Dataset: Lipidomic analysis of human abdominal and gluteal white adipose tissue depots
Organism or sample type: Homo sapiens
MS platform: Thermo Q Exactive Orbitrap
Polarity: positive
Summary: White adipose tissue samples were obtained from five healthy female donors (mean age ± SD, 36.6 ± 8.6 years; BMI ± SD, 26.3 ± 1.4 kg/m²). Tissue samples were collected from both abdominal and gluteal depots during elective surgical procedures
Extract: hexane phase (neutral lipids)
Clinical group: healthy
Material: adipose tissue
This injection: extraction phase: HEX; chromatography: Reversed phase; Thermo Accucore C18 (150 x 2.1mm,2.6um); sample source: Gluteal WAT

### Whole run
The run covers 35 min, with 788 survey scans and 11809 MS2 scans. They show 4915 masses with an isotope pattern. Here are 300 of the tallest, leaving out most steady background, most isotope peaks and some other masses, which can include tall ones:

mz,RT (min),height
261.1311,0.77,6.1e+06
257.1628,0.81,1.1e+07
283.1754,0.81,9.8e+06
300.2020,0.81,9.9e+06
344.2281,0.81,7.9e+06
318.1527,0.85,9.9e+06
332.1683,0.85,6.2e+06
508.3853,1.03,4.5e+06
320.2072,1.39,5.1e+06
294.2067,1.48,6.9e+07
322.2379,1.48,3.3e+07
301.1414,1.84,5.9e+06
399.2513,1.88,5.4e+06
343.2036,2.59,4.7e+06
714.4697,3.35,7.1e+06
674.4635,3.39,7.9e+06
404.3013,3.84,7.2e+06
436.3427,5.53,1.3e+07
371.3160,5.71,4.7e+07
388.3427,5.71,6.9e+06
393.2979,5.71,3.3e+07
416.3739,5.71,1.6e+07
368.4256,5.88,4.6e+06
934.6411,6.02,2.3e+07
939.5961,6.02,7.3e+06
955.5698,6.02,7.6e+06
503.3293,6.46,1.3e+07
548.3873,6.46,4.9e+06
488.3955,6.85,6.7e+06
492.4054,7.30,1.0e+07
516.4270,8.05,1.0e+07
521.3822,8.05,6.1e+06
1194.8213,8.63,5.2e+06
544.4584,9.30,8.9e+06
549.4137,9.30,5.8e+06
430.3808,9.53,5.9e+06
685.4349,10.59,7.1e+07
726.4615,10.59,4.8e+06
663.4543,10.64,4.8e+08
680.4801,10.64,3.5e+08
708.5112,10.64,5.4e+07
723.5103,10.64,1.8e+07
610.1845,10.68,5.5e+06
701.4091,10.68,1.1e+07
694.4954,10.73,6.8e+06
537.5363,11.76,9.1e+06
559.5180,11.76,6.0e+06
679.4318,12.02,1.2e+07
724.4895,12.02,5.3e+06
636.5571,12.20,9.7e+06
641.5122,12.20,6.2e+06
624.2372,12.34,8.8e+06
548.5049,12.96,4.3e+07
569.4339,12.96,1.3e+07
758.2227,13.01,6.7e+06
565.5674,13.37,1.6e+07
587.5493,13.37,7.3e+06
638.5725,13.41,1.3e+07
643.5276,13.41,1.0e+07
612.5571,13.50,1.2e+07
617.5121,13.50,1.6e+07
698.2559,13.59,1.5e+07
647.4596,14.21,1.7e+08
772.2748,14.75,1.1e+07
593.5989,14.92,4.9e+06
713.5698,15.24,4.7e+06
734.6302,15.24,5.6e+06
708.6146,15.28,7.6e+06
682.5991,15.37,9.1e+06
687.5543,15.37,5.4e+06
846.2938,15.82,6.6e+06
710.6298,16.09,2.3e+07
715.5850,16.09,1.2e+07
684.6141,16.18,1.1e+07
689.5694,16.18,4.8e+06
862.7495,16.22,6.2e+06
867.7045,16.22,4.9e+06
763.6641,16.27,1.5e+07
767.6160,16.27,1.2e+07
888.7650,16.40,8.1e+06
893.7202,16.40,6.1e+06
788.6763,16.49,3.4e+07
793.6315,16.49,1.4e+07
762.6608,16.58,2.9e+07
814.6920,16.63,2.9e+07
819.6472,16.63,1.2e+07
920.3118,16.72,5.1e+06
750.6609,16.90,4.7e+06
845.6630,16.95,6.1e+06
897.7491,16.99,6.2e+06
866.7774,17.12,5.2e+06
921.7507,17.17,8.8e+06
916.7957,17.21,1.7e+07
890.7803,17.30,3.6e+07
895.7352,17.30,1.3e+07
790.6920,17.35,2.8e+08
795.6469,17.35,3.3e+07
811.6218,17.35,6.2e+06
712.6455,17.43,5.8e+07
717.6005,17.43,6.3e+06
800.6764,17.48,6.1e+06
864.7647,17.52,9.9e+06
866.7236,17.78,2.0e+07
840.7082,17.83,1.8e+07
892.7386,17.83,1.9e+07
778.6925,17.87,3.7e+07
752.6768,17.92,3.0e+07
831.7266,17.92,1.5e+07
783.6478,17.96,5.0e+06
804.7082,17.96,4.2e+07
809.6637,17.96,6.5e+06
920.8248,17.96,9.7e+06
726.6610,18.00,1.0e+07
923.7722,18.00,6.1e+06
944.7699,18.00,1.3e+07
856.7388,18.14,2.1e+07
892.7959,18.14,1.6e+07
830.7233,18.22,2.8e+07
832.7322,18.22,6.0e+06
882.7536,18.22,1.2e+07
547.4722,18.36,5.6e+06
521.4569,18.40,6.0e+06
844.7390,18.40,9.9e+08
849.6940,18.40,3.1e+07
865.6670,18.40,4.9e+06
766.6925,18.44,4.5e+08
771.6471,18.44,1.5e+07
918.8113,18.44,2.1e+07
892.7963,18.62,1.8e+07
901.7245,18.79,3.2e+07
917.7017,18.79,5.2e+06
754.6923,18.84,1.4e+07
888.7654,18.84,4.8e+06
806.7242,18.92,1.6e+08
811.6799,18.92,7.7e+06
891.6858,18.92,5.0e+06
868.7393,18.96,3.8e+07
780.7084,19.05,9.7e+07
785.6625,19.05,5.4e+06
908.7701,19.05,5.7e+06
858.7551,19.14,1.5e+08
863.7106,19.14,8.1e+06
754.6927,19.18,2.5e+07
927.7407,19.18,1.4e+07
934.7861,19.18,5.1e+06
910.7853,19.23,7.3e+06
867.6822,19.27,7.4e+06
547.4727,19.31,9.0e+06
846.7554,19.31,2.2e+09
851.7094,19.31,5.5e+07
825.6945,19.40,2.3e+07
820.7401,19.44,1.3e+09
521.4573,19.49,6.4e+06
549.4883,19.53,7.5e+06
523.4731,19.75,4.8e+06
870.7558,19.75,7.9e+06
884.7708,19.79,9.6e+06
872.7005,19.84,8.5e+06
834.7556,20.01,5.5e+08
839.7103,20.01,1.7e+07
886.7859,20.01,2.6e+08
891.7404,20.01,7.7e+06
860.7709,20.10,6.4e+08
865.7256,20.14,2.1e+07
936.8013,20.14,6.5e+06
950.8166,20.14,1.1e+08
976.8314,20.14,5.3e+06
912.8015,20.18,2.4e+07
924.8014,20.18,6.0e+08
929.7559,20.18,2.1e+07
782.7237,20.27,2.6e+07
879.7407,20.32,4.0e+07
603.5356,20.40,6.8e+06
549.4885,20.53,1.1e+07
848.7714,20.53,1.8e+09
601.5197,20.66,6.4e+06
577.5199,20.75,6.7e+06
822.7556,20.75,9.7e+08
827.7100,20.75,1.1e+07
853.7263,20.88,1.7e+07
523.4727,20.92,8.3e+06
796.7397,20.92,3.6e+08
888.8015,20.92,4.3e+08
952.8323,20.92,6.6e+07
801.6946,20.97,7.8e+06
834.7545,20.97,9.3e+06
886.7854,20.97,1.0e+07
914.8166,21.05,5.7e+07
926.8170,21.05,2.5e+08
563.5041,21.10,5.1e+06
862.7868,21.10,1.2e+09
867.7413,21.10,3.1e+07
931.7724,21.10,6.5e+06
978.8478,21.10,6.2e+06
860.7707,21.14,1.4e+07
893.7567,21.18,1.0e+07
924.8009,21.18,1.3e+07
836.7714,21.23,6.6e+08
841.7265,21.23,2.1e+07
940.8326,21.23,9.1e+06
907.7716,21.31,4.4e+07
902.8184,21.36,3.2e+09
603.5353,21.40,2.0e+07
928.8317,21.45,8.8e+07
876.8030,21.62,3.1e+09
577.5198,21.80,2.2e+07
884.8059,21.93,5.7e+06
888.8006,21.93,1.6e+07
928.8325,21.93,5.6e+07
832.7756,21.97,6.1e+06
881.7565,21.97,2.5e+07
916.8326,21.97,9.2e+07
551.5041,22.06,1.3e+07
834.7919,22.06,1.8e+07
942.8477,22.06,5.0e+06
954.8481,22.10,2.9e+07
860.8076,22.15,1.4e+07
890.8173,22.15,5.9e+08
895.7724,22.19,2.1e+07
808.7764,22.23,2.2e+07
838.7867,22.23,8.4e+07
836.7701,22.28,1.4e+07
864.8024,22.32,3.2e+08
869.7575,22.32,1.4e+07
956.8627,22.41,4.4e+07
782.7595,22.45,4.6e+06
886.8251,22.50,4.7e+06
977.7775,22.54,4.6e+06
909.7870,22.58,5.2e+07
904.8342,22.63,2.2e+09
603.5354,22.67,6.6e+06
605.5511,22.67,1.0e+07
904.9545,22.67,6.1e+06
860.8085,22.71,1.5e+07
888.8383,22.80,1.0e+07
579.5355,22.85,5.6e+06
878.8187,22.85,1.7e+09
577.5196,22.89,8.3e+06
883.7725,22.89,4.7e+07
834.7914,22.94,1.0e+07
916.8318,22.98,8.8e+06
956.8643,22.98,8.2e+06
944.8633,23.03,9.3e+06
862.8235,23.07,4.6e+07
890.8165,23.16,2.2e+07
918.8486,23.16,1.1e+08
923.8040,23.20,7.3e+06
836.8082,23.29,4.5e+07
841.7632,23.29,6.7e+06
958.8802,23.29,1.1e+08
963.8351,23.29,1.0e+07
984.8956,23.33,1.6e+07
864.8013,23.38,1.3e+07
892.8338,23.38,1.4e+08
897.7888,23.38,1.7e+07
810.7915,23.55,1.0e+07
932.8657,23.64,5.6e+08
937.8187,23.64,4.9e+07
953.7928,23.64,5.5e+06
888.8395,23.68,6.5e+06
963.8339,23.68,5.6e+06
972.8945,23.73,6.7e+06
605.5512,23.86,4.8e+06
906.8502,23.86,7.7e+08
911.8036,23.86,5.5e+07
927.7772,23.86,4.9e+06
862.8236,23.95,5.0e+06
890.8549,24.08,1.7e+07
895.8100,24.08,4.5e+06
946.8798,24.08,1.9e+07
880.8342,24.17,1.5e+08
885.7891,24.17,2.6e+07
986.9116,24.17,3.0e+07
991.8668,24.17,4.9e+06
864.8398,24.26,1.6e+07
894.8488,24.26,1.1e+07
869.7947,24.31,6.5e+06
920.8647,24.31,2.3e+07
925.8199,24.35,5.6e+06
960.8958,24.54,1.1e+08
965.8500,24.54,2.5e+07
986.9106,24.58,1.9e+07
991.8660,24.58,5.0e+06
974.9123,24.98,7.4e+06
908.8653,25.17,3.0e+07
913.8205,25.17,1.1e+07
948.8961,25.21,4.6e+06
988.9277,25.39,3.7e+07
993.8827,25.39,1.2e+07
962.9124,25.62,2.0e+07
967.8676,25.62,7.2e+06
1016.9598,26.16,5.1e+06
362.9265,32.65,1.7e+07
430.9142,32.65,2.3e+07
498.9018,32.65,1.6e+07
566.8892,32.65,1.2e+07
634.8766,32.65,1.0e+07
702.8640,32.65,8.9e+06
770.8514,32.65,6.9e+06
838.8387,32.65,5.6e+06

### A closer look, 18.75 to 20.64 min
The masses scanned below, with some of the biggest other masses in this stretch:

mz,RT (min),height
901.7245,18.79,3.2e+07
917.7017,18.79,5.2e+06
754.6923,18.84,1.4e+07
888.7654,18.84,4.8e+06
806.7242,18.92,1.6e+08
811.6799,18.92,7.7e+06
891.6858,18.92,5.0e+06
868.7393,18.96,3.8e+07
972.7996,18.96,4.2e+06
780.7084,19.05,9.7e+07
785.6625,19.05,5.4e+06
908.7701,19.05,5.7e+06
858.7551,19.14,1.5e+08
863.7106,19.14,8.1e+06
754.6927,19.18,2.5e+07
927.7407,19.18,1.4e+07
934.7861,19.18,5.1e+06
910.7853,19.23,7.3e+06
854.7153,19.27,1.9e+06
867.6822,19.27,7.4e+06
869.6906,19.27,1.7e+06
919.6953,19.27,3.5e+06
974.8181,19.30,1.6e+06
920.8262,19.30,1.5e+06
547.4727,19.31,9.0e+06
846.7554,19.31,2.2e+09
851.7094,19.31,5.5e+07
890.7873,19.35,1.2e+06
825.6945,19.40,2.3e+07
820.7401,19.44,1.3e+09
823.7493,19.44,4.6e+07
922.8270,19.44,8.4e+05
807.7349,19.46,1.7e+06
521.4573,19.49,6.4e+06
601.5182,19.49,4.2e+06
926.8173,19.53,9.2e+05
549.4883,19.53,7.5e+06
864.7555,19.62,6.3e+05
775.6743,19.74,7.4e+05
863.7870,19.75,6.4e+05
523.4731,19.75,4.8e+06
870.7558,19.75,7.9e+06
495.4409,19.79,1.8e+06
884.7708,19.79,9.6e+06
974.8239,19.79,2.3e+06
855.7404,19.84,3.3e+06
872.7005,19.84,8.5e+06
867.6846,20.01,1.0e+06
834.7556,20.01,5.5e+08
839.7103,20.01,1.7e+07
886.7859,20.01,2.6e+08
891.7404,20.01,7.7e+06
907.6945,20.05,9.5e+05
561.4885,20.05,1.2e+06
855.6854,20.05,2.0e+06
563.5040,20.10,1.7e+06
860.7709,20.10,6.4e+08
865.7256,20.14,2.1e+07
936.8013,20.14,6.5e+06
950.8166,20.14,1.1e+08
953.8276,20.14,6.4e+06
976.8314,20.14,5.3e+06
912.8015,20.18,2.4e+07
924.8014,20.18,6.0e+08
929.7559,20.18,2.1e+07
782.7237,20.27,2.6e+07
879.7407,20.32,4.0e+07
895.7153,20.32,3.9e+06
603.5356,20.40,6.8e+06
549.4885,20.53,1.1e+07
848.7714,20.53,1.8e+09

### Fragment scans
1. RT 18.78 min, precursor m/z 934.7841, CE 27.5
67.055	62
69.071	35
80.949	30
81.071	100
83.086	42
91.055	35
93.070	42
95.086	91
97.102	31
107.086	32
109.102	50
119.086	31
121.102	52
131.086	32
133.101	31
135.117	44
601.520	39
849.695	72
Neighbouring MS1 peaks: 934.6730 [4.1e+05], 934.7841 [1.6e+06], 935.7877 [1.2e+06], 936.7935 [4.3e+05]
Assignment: Ion formula probably C60H104NO6+. Confidence 0.89.
Peak assignments:
67.055 C5H7+
69.071 C5H9+
81.071 C6H9+
83.086 C6H11+
91.055 C7H7+
93.070 C7H9+
95.086 C7H11+
97.102 C7H13+
107.086 C8H11+
109.102 C8H13+
119.086 C9H11+
131.086 C10H11+
133.101 C10H13+
601.520 C39H69O4+

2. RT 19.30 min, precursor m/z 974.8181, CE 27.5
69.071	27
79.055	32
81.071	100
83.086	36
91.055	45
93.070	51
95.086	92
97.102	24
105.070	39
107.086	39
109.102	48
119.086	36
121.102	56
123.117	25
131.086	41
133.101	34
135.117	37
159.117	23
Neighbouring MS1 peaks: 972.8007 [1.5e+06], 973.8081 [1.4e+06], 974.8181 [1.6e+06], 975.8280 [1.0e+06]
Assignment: Ion formula probably C63H108NO6+.
Peak assignments:
69.071 C5H9+
79.055 C6H7+
81.071 C6H9+
83.086 C6H11+
91.055 C7H7+
93.070 C7H9+
95.086 C7H11+
97.102 C7H13+
105.070 C8H9+
107.086 C8H11+
109.102 C8H13+
119.086 C9H11+
131.086 C10H11+
133.101 C10H13+
159.117 C12H15+

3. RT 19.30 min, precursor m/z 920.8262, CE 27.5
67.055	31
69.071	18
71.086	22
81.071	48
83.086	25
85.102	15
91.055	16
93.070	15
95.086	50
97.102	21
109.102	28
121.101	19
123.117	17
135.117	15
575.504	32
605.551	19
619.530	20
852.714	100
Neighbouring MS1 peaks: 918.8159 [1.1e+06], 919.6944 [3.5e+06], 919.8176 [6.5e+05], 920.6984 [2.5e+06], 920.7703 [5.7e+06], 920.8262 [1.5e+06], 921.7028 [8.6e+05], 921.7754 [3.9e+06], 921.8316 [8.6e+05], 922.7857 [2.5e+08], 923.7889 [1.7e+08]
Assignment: Ion formula probably C57H110NO7+. Confidence 0.88. The spectrum may be mixed.
Peak assignments:
67.055 C5H7+
69.071 C5H9+
71.086 C5H11+
81.071 C6H9+
83.086 C6H11+
85.102 C6H13+
91.055 C7H7+
93.070 C7H9+
95.086 C7H11+
97.102 C7H13+
109.102 C8H13+
575.504 C37H67O4+
605.551 C39H73O4+

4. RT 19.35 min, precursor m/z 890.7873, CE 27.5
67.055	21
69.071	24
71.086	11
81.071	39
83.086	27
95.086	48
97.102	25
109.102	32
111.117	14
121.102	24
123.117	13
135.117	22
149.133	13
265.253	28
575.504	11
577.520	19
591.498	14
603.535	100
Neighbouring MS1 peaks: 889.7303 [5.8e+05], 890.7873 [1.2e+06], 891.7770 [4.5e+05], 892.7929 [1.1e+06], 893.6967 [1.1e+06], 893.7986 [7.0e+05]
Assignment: Fragments with one fitting formula: 111.117 C8H15+, 109.102 C8H13+, 97.102 C7H13+, 95.086 C7H11+, 83.086 C6H11+, 81.071 C6H9+, 71.086 C5H11+, 69.071 C5H9+, 67.055 C5H7+. Formula: undetermined. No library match.

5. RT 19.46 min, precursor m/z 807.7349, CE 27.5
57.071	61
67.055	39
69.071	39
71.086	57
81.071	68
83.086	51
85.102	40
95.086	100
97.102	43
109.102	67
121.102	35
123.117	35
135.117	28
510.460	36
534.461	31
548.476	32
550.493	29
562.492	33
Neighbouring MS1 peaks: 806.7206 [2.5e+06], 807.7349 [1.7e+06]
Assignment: Fragments with one fitting formula: 109.102 C8H13+, 97.102 C7H13+, 95.086 C7H11+, 85.102 C6H13+, 83.086 C6H11+, 81.071 C6H9+, 71.086 C5H11+, 69.071 C5H9+, 67.055 C5H7+. Formula: undetermined. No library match.

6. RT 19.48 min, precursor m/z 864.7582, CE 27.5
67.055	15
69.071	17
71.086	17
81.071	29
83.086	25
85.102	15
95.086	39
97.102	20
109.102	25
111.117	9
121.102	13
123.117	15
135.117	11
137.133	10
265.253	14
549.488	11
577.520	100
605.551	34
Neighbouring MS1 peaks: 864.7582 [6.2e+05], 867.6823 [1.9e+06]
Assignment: Fragments with one fitting formula: 137.133 C10H17+, 111.117 C8H15+, 109.102 C8H13+, 97.102 C7H13+, 95.086 C7H11+, 85.102 C6H13+, 83.086 C6H11+, 81.071 C6H9+, 71.086 C5H11+, 69.071 C5H9+, 67.055 C5H7+. Formula: undetermined. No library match.

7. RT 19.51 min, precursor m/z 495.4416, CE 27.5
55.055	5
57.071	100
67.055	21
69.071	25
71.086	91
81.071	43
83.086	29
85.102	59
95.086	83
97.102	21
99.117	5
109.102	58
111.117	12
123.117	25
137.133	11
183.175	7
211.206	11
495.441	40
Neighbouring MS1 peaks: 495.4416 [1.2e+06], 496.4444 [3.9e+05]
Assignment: Composition C31H59O4+; not identified further. May be an in-source fragment. Confidence 1.00.
Peak assignments:
55.055 C4H7+
57.071 C4H9+
67.055 C5H7+
69.071 C5H9+
71.086 C5H11+
81.071 C6H9+
83.086 C6H11+
85.102 C6H13+
95.086 C7H11+
97.102 C7H13+
99.117 C7H15+
109.102 C8H13+
111.117 C8H15+
137.133 C10H17+
183.175 C12H23O+
211.206 C14H27O+
495.441 precursor

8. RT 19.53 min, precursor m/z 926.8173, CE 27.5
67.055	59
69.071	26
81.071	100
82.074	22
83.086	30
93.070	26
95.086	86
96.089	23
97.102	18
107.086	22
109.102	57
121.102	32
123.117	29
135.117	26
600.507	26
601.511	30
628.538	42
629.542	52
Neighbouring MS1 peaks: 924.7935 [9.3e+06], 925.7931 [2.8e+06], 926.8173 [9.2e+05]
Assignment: Ion formula probably C59H108NO6+. Confidence 0.83.
Peak assignments:
67.055 C5H7+
69.071 C5H9+
81.071 C6H9+
83.086 C6H11+
93.070 C7H9+
95.086 C7H11+
97.102 C7H13+
107.086 C8H11+
109.102 C8H13+
629.542 C40H71NO4+•

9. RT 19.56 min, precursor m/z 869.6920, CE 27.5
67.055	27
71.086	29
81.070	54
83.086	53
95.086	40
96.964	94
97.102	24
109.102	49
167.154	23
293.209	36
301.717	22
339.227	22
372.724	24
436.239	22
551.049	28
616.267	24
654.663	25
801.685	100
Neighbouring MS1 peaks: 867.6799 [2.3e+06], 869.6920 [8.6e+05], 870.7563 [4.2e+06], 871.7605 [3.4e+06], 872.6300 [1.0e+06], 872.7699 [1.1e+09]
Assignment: Fragments with one fitting formula: 109.102 C8H13+, 97.102 C7H13+, 95.086 C7H11+, 83.086 C6H11+, 81.070 C6H9+, 71.086 C5H11+, 67.055 C5H7+. Formula: undetermined. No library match.

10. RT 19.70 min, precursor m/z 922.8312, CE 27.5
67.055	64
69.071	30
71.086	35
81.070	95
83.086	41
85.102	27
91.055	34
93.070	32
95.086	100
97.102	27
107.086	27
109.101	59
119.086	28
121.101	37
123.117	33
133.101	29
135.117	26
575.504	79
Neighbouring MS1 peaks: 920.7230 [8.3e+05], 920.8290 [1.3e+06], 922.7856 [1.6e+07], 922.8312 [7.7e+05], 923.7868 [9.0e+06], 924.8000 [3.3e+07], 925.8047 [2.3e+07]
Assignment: Fragments with one fitting formula: 133.101 C10H13+, 119.086 C9H11+, 109.101 C8H13+, 107.086 C8H11+, 97.102 C7H13+, 95.086 C7H11+, 93.070 C7H9+, 91.055 C7H7+, 85.102 C6H13+, 83.086 C6H11+, 81.070 C6H9+, 71.086 C5H11+, 69.071 C5H9+, 67.055 C5H7+. Formula: undetermined. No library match. The spectrum may be mixed.

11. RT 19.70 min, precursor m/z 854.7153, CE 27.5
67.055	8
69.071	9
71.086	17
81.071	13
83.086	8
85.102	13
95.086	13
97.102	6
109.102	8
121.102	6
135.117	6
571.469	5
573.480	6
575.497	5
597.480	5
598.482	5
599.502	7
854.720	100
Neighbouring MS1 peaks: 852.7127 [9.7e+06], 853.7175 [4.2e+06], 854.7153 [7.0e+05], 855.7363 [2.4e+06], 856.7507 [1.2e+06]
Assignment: Fragments with one fitting formula: 109.102 C8H13+, 97.102 C7H13+, 95.086 C7H11+, 85.102 C6H13+, 83.086 C6H11+, 81.071 C6H9+, 71.086 C5H11+, 69.071 C5H9+, 67.055 C5H7+. Formula: undetermined. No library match.

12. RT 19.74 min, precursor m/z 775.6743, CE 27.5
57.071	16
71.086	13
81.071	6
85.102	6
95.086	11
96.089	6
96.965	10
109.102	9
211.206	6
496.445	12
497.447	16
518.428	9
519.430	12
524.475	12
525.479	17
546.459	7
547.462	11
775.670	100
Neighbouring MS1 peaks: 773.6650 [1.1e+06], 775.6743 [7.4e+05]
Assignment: Fragments with one fitting formula: 109.102 C8H13+, 95.086 C7H11+, 85.102 C6H13+, 81.071 C6H9+, 71.086 C5H11+. Formula: undetermined. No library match.

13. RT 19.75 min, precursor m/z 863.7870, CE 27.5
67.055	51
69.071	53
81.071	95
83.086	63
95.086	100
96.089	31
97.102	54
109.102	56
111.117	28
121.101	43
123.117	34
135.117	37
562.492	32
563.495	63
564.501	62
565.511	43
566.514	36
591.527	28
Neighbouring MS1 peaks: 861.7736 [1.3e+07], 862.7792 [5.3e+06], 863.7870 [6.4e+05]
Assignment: Fragments with one fitting formula: 111.117 C8H15+, 109.102 C8H13+, 97.102 C7H13+, 95.086 C7H11+, 83.086 C6H11+, 81.071 C6H9+, 69.071 C5H9+, 67.055 C5H7+. Formula: undetermined. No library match.

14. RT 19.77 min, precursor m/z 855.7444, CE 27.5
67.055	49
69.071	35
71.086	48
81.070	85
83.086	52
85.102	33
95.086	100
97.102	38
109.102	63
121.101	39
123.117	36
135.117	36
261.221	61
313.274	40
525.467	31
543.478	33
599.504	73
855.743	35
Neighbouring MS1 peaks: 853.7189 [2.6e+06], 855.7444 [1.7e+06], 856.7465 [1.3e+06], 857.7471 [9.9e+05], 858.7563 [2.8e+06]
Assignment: Likely formula C55H98O6 ([M+H]+, ion C55H99O6+). This scan alone may not settle the call. Confidence 0.87.
Peak assignments:
67.055 C5H7+
69.071 C5H9+
71.086 C5H11+
81.070 C6H9+
83.086 C6H11+
85.102 C6H13+
95.086 C7H11+
97.102 C7H13+
109.102 C8H13+
543.478 C36H63O3+
855.743 precursor

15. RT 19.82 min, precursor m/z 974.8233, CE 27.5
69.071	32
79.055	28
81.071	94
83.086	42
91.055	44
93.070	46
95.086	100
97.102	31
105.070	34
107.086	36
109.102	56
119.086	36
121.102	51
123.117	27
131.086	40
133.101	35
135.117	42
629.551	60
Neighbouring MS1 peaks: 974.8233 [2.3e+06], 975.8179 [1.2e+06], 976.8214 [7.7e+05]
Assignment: Ion formula probably C63H108NO6+.
Peak assignments:
69.071 C5H9+
79.055 C6H7+
81.071 C6H9+
83.086 C6H11+
91.055 C7H7+
93.070 C7H9+
95.086 C7H11+
97.102 C7H13+
105.070 C8H9+
107.086 C8H11+
109.102 C8H13+
119.086 C9H11+
131.086 C10H11+
133.101 C10H13+
629.551 C41H73O4+

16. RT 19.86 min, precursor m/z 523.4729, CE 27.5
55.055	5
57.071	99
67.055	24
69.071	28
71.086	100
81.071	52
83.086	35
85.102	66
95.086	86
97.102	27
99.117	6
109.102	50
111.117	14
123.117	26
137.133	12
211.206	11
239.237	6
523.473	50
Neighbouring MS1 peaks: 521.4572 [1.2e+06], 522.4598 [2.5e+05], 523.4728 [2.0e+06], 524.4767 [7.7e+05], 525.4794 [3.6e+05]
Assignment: Composition C33H63O4+; not identified further. Confidence 1.00.
Peak assignments:
55.055 C4H7+
57.071 C4H9+
67.055 C5H7+
69.071 C5H9+
71.086 C5H11+
81.071 C6H9+
83.086 C6H11+
85.102 C6H13+
95.086 C7H11+
97.102 C7H13+
99.117 C7H15+
109.102 C8H13+
111.117 C8H15+
137.133 C10H17+
211.206 C14H27O+
239.237 C16H31O+
523.473 precursor

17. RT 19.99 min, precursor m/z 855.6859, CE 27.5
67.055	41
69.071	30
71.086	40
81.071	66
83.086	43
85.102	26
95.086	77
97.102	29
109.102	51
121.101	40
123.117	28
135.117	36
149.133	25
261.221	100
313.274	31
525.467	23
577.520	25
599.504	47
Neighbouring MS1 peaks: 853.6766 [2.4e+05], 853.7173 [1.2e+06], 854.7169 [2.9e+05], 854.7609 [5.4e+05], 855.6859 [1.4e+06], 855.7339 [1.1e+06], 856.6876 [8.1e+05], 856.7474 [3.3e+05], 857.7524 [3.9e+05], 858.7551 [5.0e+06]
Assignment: Ion formula probably C52H96KO6+.
Peak assignments:
67.055 C5H7+
69.071 C5H9+
71.086 C5H11+
81.071 C6H9+
83.086 C6H11+
85.102 C6H13+
95.086 C7H11+
97.102 C7H13+
109.102 C8H13+
261.221 C18H29O+
525.467 C36H61O2+
577.520 C37H69O4+
599.504 C39H67O4+

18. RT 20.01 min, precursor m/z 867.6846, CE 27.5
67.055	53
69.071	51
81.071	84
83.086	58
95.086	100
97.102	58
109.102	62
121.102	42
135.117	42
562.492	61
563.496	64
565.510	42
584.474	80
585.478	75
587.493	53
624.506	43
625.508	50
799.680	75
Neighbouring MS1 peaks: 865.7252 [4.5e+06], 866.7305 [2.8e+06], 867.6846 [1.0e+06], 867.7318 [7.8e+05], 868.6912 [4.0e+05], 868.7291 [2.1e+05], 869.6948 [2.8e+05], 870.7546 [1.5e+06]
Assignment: Ion formula probably C53H96KO6+.
Peak assignments:
67.055 C5H7+
69.071 C5H9+
81.071 C6H9+
83.086 C6H11+
95.086 C7H11+
97.102 C7H13+
109.102 C8H13+
563.496 C38H68K+

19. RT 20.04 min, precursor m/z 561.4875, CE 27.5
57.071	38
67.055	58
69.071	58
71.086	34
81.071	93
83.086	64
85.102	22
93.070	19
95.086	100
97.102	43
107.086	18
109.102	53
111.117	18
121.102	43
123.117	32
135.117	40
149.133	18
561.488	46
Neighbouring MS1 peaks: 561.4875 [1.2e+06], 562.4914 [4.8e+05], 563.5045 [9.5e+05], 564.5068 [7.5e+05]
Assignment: Composition C36H65O4+; not identified further. Confidence 1.00.
Peak assignments:
57.071 C4H9+
67.055 C5H7+
69.071 C5H9+
71.086 C5H11+
81.071 C6H9+
83.086 C6H11+
85.102 C6H13+
93.070 C7H9+
95.086 C7H11+
97.102 C7H13+
107.086 C8H11+
109.102 C8H13+
111.117 C8H15+
561.488 precursor

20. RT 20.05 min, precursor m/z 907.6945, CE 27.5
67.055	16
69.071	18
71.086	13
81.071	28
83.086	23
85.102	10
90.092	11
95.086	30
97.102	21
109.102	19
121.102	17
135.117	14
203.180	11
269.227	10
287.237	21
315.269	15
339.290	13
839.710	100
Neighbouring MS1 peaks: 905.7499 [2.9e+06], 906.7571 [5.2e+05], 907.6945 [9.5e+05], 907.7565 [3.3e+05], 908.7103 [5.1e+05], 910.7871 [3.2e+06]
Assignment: Fragments with one fitting formula: 109.102 C8H13+, 97.102 C7H13+, 95.086 C7H11+, 90.092 C4H12NO+, 85.102 C6H13+, 83.086 C6H11+, 81.071 C6H9+, 71.086 C5H11+, 69.071 C5H9+, 67.055 C5H7+. Formula: undetermined. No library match.

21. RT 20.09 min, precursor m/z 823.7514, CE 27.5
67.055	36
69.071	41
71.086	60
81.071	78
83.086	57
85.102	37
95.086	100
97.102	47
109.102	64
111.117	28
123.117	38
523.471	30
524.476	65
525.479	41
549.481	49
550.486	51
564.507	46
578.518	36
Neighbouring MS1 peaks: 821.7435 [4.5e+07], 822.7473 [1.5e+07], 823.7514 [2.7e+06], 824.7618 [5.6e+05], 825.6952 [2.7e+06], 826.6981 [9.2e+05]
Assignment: Composition C50H99N2O6+; not identified further. This ion alone may not settle the call. Confidence 0.97.
Peak assignments:
67.055 C5H7+
69.071 C5H9+
71.086 C5H11+
81.071 C6H9+
83.086 C6H11+
85.102 C6H13+
95.086 C7H11+
97.102 C7H13+
109.102 C8H13+
111.117 C8H15+
550.486 C34H64NO4+
578.518 C36H68NO4+

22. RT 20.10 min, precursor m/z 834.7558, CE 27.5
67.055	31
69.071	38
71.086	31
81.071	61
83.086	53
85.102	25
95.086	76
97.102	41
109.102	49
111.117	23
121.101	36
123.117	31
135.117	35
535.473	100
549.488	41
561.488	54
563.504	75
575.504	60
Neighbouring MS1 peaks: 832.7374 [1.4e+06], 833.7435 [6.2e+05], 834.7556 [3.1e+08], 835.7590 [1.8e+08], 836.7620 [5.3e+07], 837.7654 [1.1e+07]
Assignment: Appears at about the same time as scan 17, and the two masses fit one molecule, C52H96O6, as [M+K]+ there and [M+NH4]+ here. Level 3: TG 49:2 | C52H96O6 | [M+NH4]+.
Peak assignments:
67.055 C5H7+
69.071 C5H9+
71.086 C5H11+
81.071 C6H9+
83.086 C6H11+
85.102 C6H13+
95.086 C7H11+
97.102 C7H13+
109.102 C8H13+
111.117 C8H15+
535.473 C34H63O4+
549.488 C35H65O4+
561.488 C36H65O4+
563.504 C36H67O4+
575.504 C37H67O4+

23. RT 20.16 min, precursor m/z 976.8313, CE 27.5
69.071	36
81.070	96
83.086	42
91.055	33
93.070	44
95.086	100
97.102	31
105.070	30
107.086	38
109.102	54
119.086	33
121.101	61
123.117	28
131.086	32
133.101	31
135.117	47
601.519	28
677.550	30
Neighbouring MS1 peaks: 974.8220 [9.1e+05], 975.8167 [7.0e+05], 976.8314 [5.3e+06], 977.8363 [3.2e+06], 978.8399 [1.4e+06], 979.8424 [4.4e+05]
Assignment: Lipid: TG 60:8 (C63H106O6, [M+NH4]+).
Peak assignments:
69.071 C5H9+
81.070 C6H9+
83.086 C6H11+
91.055 C7H7+
93.070 C7H9+
95.086 C7H11+
97.102 C7H13+
105.070 C8H9+
107.086 C8H11+
109.102 C8H13+
119.086 C9H11+
131.086 C10H11+
133.101 C10H13+

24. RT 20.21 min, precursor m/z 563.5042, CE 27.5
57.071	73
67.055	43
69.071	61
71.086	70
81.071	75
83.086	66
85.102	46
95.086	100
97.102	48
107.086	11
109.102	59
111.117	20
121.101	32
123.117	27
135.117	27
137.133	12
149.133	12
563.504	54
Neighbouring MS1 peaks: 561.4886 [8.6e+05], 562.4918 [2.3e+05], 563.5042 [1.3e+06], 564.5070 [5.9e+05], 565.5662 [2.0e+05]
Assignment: Composition C36H67O4+; not identified further. Confidence 0.99. Likely class: Glycerolipids.
Peak assignments:
57.071 C4H9+
67.055 C5H7+
69.071 C5H9+
71.086 C5H11+
81.071 C6H9+
83.086 C6H11+
85.102 C6H13+
95.086 C7H11+
97.102 C7H13+
107.086 C8H11+
109.102 C8H13+
111.117 C8H15+
137.133 C10H17+
563.504 precursor

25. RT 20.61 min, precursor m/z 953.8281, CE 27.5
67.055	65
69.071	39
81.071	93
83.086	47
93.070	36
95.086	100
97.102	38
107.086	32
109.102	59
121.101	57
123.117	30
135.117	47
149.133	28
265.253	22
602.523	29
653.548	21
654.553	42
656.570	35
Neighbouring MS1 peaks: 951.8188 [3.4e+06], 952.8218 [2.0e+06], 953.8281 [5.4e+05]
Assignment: Composition C60H109N2O6+; not identified further. This ion alone may not settle the call. Confidence 0.91.
Peak assignments:
67.055 C5H7+
69.071 C5H9+
81.071 C6H9+
83.086 C6H11+
93.070 C7H9+
95.086 C7H11+
97.102 C7H13+
107.086 C8H11+
109.102 C8H13+
653.548 C38H73N2O6+

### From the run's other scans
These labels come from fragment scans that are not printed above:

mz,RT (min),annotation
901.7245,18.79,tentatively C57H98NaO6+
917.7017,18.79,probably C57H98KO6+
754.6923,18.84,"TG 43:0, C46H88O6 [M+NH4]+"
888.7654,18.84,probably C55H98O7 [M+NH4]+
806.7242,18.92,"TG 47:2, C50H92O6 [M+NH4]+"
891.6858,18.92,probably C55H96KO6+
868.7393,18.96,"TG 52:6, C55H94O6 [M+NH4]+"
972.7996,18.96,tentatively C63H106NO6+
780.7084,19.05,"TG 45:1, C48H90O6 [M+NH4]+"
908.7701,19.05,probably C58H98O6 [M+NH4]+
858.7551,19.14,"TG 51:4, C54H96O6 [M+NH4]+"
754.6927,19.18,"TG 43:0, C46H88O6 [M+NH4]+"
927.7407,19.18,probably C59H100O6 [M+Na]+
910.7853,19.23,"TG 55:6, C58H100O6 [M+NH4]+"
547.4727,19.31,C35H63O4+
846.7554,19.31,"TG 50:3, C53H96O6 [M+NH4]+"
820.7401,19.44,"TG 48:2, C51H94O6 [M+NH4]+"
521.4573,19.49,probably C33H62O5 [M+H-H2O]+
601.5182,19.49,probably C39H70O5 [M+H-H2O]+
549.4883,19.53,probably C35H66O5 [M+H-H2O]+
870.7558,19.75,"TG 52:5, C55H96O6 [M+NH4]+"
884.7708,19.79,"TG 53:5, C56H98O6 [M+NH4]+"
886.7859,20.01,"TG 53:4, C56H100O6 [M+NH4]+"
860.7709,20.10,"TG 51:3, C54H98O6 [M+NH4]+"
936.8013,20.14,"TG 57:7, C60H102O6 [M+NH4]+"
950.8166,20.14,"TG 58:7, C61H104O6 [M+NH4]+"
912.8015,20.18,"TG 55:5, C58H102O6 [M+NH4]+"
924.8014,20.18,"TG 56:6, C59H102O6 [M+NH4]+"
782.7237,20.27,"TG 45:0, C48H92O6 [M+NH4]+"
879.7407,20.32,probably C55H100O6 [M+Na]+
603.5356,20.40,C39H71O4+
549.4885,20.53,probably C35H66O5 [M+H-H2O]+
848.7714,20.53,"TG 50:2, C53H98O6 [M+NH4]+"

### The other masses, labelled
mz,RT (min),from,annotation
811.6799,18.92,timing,probably [M+Na]+ of the molecule that gives 806.7242 (TG 47:2)
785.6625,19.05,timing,probably [M+Na]+ of the molecule that gives 780.7084 (TG 45:1)
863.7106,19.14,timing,probably [M+Na]+ of the molecule that gives 858.7551 (TG 51:4)
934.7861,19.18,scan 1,tentatively C60H104NO6+
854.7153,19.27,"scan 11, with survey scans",probably an isotope peak of 851.7094
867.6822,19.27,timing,probably [M+K]+ of the molecule that gives 846.7554 (TG 50:3)
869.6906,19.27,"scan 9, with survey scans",probably an isotope peak of 867.6822
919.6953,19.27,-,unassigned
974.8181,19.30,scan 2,tentatively C63H108NO6+
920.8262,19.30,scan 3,tentatively C57H110NO7+ (the spectrum may be mixed)
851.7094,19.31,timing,probably [M+Na]+ of the molecule that gives 846.7554 (TG 50:3)
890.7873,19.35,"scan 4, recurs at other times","unassigned (perhaps background, or a peak's tail)"
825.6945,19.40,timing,probably [M+Na]+ of the molecule that gives 820.7401 (TG 48:2)
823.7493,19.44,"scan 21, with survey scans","probably an isotope peak of 820.7401, and not the ion that its scan alone suggests"
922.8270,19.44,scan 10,unassigned
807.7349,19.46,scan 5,unassigned
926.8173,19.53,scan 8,tentatively C59H108NO6+
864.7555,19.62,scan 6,unassigned
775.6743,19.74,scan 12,unassigned
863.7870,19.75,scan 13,unassigned
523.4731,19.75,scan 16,C33H63O4+
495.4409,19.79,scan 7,C31H59O4+
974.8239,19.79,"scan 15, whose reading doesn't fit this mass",unassigned
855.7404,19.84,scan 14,probably C55H98O6 [M+H]+
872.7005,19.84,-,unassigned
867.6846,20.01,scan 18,tentatively C53H96KO6+
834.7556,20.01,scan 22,"TG 49:2, C52H96O6 [M+NH4]+"
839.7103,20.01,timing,probably [M+Na]+ of the molecule that gives 834.7556 (TG 49:2)
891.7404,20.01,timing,probably [M+Na]+ of the molecule that gives 886.7859 (TG 53:4)
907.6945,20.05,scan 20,unassigned
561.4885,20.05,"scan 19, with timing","C36H65O4+, probably an in-source fragment of the molecule that gives 834.7556 (TG 49:2)"
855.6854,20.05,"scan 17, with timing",probably [M+K]+ of the molecule that gives 834.7556 (TG 49:2)
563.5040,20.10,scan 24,C36H67O4+
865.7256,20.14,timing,probably [M+Na]+ of the molecule that gives 860.7709 (TG 51:3)
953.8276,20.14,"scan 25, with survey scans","probably an isotope peak of 950.8166, and not the ion that its scan alone suggests"
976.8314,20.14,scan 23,"TG 60:8, C63H106O6 [M+NH4]+"
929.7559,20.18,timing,probably [M+Na]+ of the molecule that gives 924.8014 (TG 56:6)
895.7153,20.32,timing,probably [M+K]+ of the molecule that gives 879.7407 (C55H100O6)

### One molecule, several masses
- At 18.92 min, 2 masses probably come from one molecule, TG 47:2 (C50H92O6): 806.7242 [M+NH4]+ and 811.6799 [M+Na]+.
- At 19.05 min, 2 masses probably come from one molecule, TG 45:1 (C48H90O6): 780.7084 [M+NH4]+ and 785.6625 [M+Na]+.
- At 19.14 min, 2 masses probably come from one molecule, TG 51:4 (C54H96O6): 858.7551 [M+NH4]+ and 863.7106 [M+Na]+.
- At 19.31 min, 3 masses probably come from one molecule, TG 50:3 (C53H96O6): 846.7554 [M+NH4]+, 851.7094 [M+Na]+ and 867.6822 [M+K]+.
- At 19.44 min, 2 masses probably come from one molecule, TG 48:2 (C51H94O6): 820.7401 [M+NH4]+ and 825.6945 [M+Na]+.
- At 20.01 min, 4 masses probably come from one molecule, TG 49:2 (C52H96O6): 834.7556 [M+NH4]+, 839.7103 [M+Na]+, 855.6854 [M+K]+ and 561.4885 fragment.
- At 20.01 min, 2 masses probably come from one molecule, TG 53:4 (C56H100O6): 886.7859 [M+NH4]+ and 891.7404 [M+Na]+.
- At 20.10 min, 2 masses probably come from one molecule, TG 51:3 (C54H98O6): 860.7709 [M+NH4]+ and 865.7256 [M+Na]+.
- At 20.18 min, 2 masses probably come from one molecule, TG 56:6 (C59H102O6): 924.8014 [M+NH4]+ and 929.7559 [M+Na]+.
- At 20.32 min, 2 masses probably come from one molecule, C55H100O6: 879.7407 [M+Na]+ and 895.7153 [M+K]+.